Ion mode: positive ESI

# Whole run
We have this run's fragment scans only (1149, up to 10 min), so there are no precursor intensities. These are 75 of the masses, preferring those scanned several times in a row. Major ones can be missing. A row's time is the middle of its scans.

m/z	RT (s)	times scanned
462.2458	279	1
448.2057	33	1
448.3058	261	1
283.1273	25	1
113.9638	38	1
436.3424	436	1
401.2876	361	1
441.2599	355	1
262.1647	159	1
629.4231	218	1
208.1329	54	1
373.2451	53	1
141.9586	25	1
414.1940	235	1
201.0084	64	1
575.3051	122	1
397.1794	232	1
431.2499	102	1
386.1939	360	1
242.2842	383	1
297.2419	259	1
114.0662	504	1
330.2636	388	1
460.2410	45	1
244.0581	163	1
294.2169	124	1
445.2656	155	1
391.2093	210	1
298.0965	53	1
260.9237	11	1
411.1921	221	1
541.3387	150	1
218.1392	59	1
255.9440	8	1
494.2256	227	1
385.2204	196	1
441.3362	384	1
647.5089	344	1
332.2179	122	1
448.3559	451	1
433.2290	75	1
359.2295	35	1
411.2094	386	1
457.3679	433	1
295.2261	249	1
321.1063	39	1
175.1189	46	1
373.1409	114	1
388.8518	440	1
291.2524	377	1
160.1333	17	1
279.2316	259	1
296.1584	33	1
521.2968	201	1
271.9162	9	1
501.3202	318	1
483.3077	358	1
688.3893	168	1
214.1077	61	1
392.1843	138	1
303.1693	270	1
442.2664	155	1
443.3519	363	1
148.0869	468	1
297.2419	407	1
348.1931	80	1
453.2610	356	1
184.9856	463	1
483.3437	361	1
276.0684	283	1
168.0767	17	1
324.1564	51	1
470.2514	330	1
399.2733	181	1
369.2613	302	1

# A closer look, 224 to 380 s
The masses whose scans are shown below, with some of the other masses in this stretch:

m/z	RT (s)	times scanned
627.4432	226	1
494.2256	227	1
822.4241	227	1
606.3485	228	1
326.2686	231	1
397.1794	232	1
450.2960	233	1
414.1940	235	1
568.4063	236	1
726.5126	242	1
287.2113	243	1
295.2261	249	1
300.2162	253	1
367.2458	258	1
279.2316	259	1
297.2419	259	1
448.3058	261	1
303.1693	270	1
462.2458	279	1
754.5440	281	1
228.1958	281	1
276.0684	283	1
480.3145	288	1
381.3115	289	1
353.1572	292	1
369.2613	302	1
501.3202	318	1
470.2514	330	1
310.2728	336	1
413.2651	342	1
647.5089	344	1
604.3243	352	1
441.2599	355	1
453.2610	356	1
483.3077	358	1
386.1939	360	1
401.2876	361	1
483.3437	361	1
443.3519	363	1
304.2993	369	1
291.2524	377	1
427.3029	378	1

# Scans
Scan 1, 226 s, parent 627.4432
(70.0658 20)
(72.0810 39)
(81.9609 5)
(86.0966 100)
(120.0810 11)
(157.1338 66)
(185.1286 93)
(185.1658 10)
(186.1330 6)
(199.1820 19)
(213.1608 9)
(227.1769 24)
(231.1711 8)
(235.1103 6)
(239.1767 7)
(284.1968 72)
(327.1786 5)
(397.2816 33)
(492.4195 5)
Likely formula C31H58N6O7 ([M+H]+, ion C31H59N6O7+). (p = 0.99). Likely class: Polypeptides.
Annotated peaks:
- 397.2816 C20H37N4O4+
- 327.1786 C13H23N6O4+
- 284.1968 C14H26N3O3+
- 239.1767 C13H23N2O2+
- 231.1711 C11H23N2O3+
- 213.1608 C11H21N2O2+
- 185.1658 C10H21N2O+
- 185.1286 C9H17N2O2+
- 157.1338 C8H17N2O+
- 120.0810 C8H10N+
- 86.0966 C5H12N+
- 72.0810 C4H10N+
- 70.0658 C4H8N+

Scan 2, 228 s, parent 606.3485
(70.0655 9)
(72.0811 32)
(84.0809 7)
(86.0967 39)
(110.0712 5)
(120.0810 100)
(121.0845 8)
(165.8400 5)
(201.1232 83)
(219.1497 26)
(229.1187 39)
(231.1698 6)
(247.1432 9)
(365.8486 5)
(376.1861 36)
Likely formula C30H47N5O8 ([M+H]+, ion C30H48N5O8+). (p = 0.98). Likely class: Carboxylic acids and derivatives.
Annotated peaks:
- 376.1861 C19H26N3O5+
- 231.1698 C11H23N2O3+
- 229.1187 C10H17N2O4+
- 219.1497 C13H19N2O+
- 201.1232 C9H17N2O3+
- 120.0810 C8H10N+
- 110.0712 C5H8N3+
- 86.0967 C5H12N+
- 84.0809 C5H10N+
- 72.0811 C4H10N+
- 70.0655 C4H8N+

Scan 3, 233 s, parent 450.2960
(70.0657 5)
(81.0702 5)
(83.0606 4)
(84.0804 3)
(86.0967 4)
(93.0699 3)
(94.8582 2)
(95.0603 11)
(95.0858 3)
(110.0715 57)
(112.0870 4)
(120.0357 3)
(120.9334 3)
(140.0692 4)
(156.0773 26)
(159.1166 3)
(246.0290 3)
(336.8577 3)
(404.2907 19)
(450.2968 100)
Likely formula C24H39N3O5 ([M+H]+, ion C24H40N3O5+). (p = 0.92). Likely class: Carboxylic acids and derivatives.
Annotated peaks:
- 450.2968 C24H40N3O5+ precursor
- 404.2907 C23H38N3O3+
- 159.1166 C12H15+
- 156.0773 C6H10N3O2+
- 112.0870 C5H10N3+
- 110.0715 C5H8N3+
- 95.0858 C7H11+
- 95.0603 C5H7N2+
- 93.0699 C7H9+
- 86.0967 C5H12N+
- 84.0804 C5H10N+
- 83.0606 C4H7N2+
- 81.0702 C6H9+
- 70.0657 C4H8N+

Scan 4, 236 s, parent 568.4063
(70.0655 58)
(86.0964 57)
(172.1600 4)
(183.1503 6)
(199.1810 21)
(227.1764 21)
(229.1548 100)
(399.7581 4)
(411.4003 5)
Likely formula C29H53N5O6 ([M+H]+, ion C29H54N5O6+). (p = 0.96).
Annotated peaks:
- 229.1548 C11H21N2O3+
- 227.1764 C12H23N2O2+
- 199.1810 C11H23N2O+
- 183.1503 C10H19N2O+
- 86.0964 C5H12N+
- 70.0655 C4H8N+

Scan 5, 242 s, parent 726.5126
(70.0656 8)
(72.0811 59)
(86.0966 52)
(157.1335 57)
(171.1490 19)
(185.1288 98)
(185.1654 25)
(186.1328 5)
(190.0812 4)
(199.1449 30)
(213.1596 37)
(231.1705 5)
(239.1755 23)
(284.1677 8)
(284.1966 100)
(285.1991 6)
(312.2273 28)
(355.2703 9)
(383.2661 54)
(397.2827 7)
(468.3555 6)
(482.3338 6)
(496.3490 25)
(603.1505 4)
Likely formula C36H67N7O8 ([M+H]+, ion C36H68N7O8+). (p = 0.98). Likely class: Carboxylic acids and derivatives.
Annotated peaks:
- 496.3490 C25H46N5O5+
- 482.3338 C24H44N5O5+
- 355.2703 C18H35N4O3+
- 284.1966 C14H26N3O3+
- 284.1677 C7H22N7O5+
- 239.1755 C13H23N2O2+
- 231.1705 C11H23N2O3+
- 213.1596 C11H21N2O2+
- 199.1449 C10H19N2O2+
- 185.1654 C10H21N2O+
- 185.1288 C9H17N2O2+
- 171.1490 C9H19N2O+
- 157.1335 C8H17N2O+
- 86.0966 C5H12N+
- 72.0811 C4H10N+
- 70.0656 C4H8N+

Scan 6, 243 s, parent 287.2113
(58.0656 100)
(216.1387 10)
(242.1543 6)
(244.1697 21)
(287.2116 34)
Formula only (level 4): C18H26N2O, [M+H]+.
Annotated peaks:
- 287.2116 C18H27N2O+ precursor
- 244.1697 C16H22NO+
- 242.1543 C16H20NO+
- 216.1387 C14H18NO+
- 58.0656 C3H8N+

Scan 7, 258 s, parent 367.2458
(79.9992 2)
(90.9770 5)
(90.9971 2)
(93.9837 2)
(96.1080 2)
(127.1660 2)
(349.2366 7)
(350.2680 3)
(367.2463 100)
[M+Na]+ of C19H36O5; a weak lead is bempedoic acid, CC(C)(CCCCCC(O)CCCCCC(C)(C)C(=O)O)C(=O)O or something close to it.

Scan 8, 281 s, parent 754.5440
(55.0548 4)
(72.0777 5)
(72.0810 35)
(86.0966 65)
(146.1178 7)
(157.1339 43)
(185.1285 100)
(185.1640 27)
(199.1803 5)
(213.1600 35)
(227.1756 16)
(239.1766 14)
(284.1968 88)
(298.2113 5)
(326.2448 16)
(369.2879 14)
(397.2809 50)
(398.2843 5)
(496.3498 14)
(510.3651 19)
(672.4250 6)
Likely formula C38H71N7O8 ([M+H]+, ion C38H72N7O8+). (p = 0.95).
Annotated peaks:
- 510.3651 C26H48N5O5+
- 496.3498 C25H46N5O5+
- 326.2448 C17H32N3O3+
- 284.1968 C14H26N3O3+
- 239.1766 C13H23N2O2+
- 227.1756 C12H23N2O2+
- 213.1600 C11H21N2O2+
- 199.1803 C11H23N2O+
- 185.1285 C9H17N2O2+
- 157.1339 C8H17N2O+
- 146.1178 C7H16NO2+
- 86.0966 C5H12N+
- 72.0810 C4H10N+
- 55.0548 C4H7+

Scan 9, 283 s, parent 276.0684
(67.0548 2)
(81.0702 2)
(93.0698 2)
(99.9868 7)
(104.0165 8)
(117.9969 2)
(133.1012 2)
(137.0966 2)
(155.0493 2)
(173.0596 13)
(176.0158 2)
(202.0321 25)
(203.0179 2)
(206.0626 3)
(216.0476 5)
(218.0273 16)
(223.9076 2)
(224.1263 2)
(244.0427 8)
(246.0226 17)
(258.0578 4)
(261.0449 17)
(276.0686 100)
Likely formula C14H13NO3S ([M+H]+, ion C14H14NO3S+). (p = 0.71).
Annotated peaks:
- 276.0686 C14H14NO3S+ precursor
- 261.0449 C13H11NO3S+•
- 258.0578 C14H12NO2S+
- 246.0226 C12H8NO3S+
- 244.0427 C13H10NO2S+
- 218.0273 C11H8NO2S+
- 216.0476 C12H10NOS+
- 202.0321 C11H8NOS+
- 176.0158 C9H6NOS+
- 173.0596 C11H9O2+
- 155.0493 C11H7O+
- 117.9969 C3H4NO2S+
- 104.0165 C3H6NOS+
- 93.0698 C7H9+
- 81.0702 C6H9+
- 67.0548 C5H7+

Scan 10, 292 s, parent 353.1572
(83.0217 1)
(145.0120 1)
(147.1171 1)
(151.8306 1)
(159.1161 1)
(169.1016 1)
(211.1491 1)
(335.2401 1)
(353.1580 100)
Ion formula probably C16H26NaO7+. This ion alone may not settle the call.

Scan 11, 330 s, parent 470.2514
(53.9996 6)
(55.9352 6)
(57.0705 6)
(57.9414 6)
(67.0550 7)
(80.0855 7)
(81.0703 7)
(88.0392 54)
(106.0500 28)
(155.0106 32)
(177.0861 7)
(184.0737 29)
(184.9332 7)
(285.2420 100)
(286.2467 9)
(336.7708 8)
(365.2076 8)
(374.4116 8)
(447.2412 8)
Likely the lipid LPS 14:0 (C20H40NO9P, [M+H]+). (p = 0.86).
Annotated peaks:
- 365.2076 C17H34O6P+
- 285.2420 C17H33O3+
- 184.0737 C5H15NO4P+
- 155.0106 C3H8O5P+
- 106.0500 C3H8NO3+
- 88.0392 C3H6NO2+
- 81.0703 C6H9+
- 67.0550 C5H7+
- 57.0705 C4H9+

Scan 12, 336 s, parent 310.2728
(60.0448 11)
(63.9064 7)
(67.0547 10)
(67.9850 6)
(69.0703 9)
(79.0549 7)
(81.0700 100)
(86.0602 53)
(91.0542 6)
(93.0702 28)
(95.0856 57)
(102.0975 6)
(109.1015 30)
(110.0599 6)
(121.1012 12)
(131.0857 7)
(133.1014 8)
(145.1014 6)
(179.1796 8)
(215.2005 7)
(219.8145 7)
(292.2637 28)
Composition C19H36NO2+; not identified further. (p = 1.00).
Annotated peaks:
- 292.2637 C19H34NO+
- 215.2005 C13H27O2+
- 179.1796 C13H23+
- 145.1014 C11H13+
- 133.1014 C10H13+
- 131.0857 C10H11+
- 121.1012 C9H13+
- 110.0599 C6H8NO+
- 109.1015 C8H13+
- 95.0856 C7H11+
- 93.0702 C7H9+
- 91.0542 C7H7+
- 86.0602 C4H8NO+
- 81.0700 C6H9+
- 79.0549 C6H7+
- 69.0703 C5H9+
- 67.0547 C5H7+
- 60.0448 C2H6NO+

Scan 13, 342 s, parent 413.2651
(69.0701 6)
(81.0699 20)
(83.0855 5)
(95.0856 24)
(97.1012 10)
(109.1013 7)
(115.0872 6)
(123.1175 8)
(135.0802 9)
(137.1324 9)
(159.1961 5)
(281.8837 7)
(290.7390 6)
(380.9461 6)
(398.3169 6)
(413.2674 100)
Low-mass fragments fit 137.1324 C10H17+, 123.1175 C9H15+, 115.0872 C5H11N2O+, 109.1013 C8H13+, 97.1012 C7H13+, 95.0856 C7H11+, 83.0855 C6H11+, 81.0699 C6H9+, 69.0701 C5H9+. Formula candidates: C21H37N2O6+ 0.40. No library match.

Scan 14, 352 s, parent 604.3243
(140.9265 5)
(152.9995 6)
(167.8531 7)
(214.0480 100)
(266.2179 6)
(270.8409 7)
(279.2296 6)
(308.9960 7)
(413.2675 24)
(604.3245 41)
Likely formula C34H47NO7 ([M+Na]+, ion C34H47NNaO7+). (p = 0.91). Likely class: Steroids and steroid derivatives. This ion alone may not settle the call.
Annotated peaks:
- 604.3245 C34H47NNaO7+ precursor
- 279.2296 C16H32NaO2+
- 214.0480 C10H9NNaO3+

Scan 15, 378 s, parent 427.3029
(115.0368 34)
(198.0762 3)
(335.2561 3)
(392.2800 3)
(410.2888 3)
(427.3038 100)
Likely formula C22H44O6 ([M+Na]+, ion C22H44NaO6+). (p = 0.94).
Annotated peaks:
- 427.3038 C22H44NaO6+ precursor
- 335.2561 C19H36NaO3+
- 115.0368 C3H8NaO3+

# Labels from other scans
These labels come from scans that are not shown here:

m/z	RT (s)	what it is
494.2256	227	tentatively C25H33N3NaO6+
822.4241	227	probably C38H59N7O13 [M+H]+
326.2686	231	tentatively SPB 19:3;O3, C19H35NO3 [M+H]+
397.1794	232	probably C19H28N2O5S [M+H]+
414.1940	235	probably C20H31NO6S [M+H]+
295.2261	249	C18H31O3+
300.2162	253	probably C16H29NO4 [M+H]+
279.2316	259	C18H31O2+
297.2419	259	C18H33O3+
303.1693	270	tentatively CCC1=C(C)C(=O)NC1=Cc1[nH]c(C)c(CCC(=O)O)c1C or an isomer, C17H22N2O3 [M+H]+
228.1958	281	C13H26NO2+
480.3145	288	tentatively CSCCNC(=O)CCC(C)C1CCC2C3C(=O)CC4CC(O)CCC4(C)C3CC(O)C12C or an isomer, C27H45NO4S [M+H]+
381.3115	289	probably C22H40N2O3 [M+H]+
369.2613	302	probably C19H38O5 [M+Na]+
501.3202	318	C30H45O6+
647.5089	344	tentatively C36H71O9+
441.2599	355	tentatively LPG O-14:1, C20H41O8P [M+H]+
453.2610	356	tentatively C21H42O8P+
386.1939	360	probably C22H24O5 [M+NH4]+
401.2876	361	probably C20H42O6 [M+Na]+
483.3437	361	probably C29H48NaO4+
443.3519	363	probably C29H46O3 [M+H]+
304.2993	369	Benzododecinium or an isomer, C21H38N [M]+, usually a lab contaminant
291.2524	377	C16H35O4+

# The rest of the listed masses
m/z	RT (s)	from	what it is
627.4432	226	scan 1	probably C31H58N6O7 [M+H]+
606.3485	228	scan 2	probably C30H47N5O8 [M+H]+
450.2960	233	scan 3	probably C24H39N3O5 [M+H]+
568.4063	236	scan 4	probably C29H53N5O6 [M+H]+
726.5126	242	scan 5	probably C36H67N7O8 [M+H]+
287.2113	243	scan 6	probably C18H26N2O [M+H]+
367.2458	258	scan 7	tentatively bempedoic acid or an isomer, C19H36O5 [M+Na]+
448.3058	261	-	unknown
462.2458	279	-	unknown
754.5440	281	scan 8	probably C38H71N7O8 [M+H]+
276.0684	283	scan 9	probably C14H13NO3S [M+H]+
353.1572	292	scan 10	tentatively C16H26NaO7+
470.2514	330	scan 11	likely LPS 14:0, C20H40NO9P [M+H]+
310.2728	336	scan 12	C19H36NO2+
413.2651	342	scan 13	unknown
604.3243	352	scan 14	probably C34H47NO7 [M+Na]+
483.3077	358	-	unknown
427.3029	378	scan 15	probably C22H44O6 [M+Na]+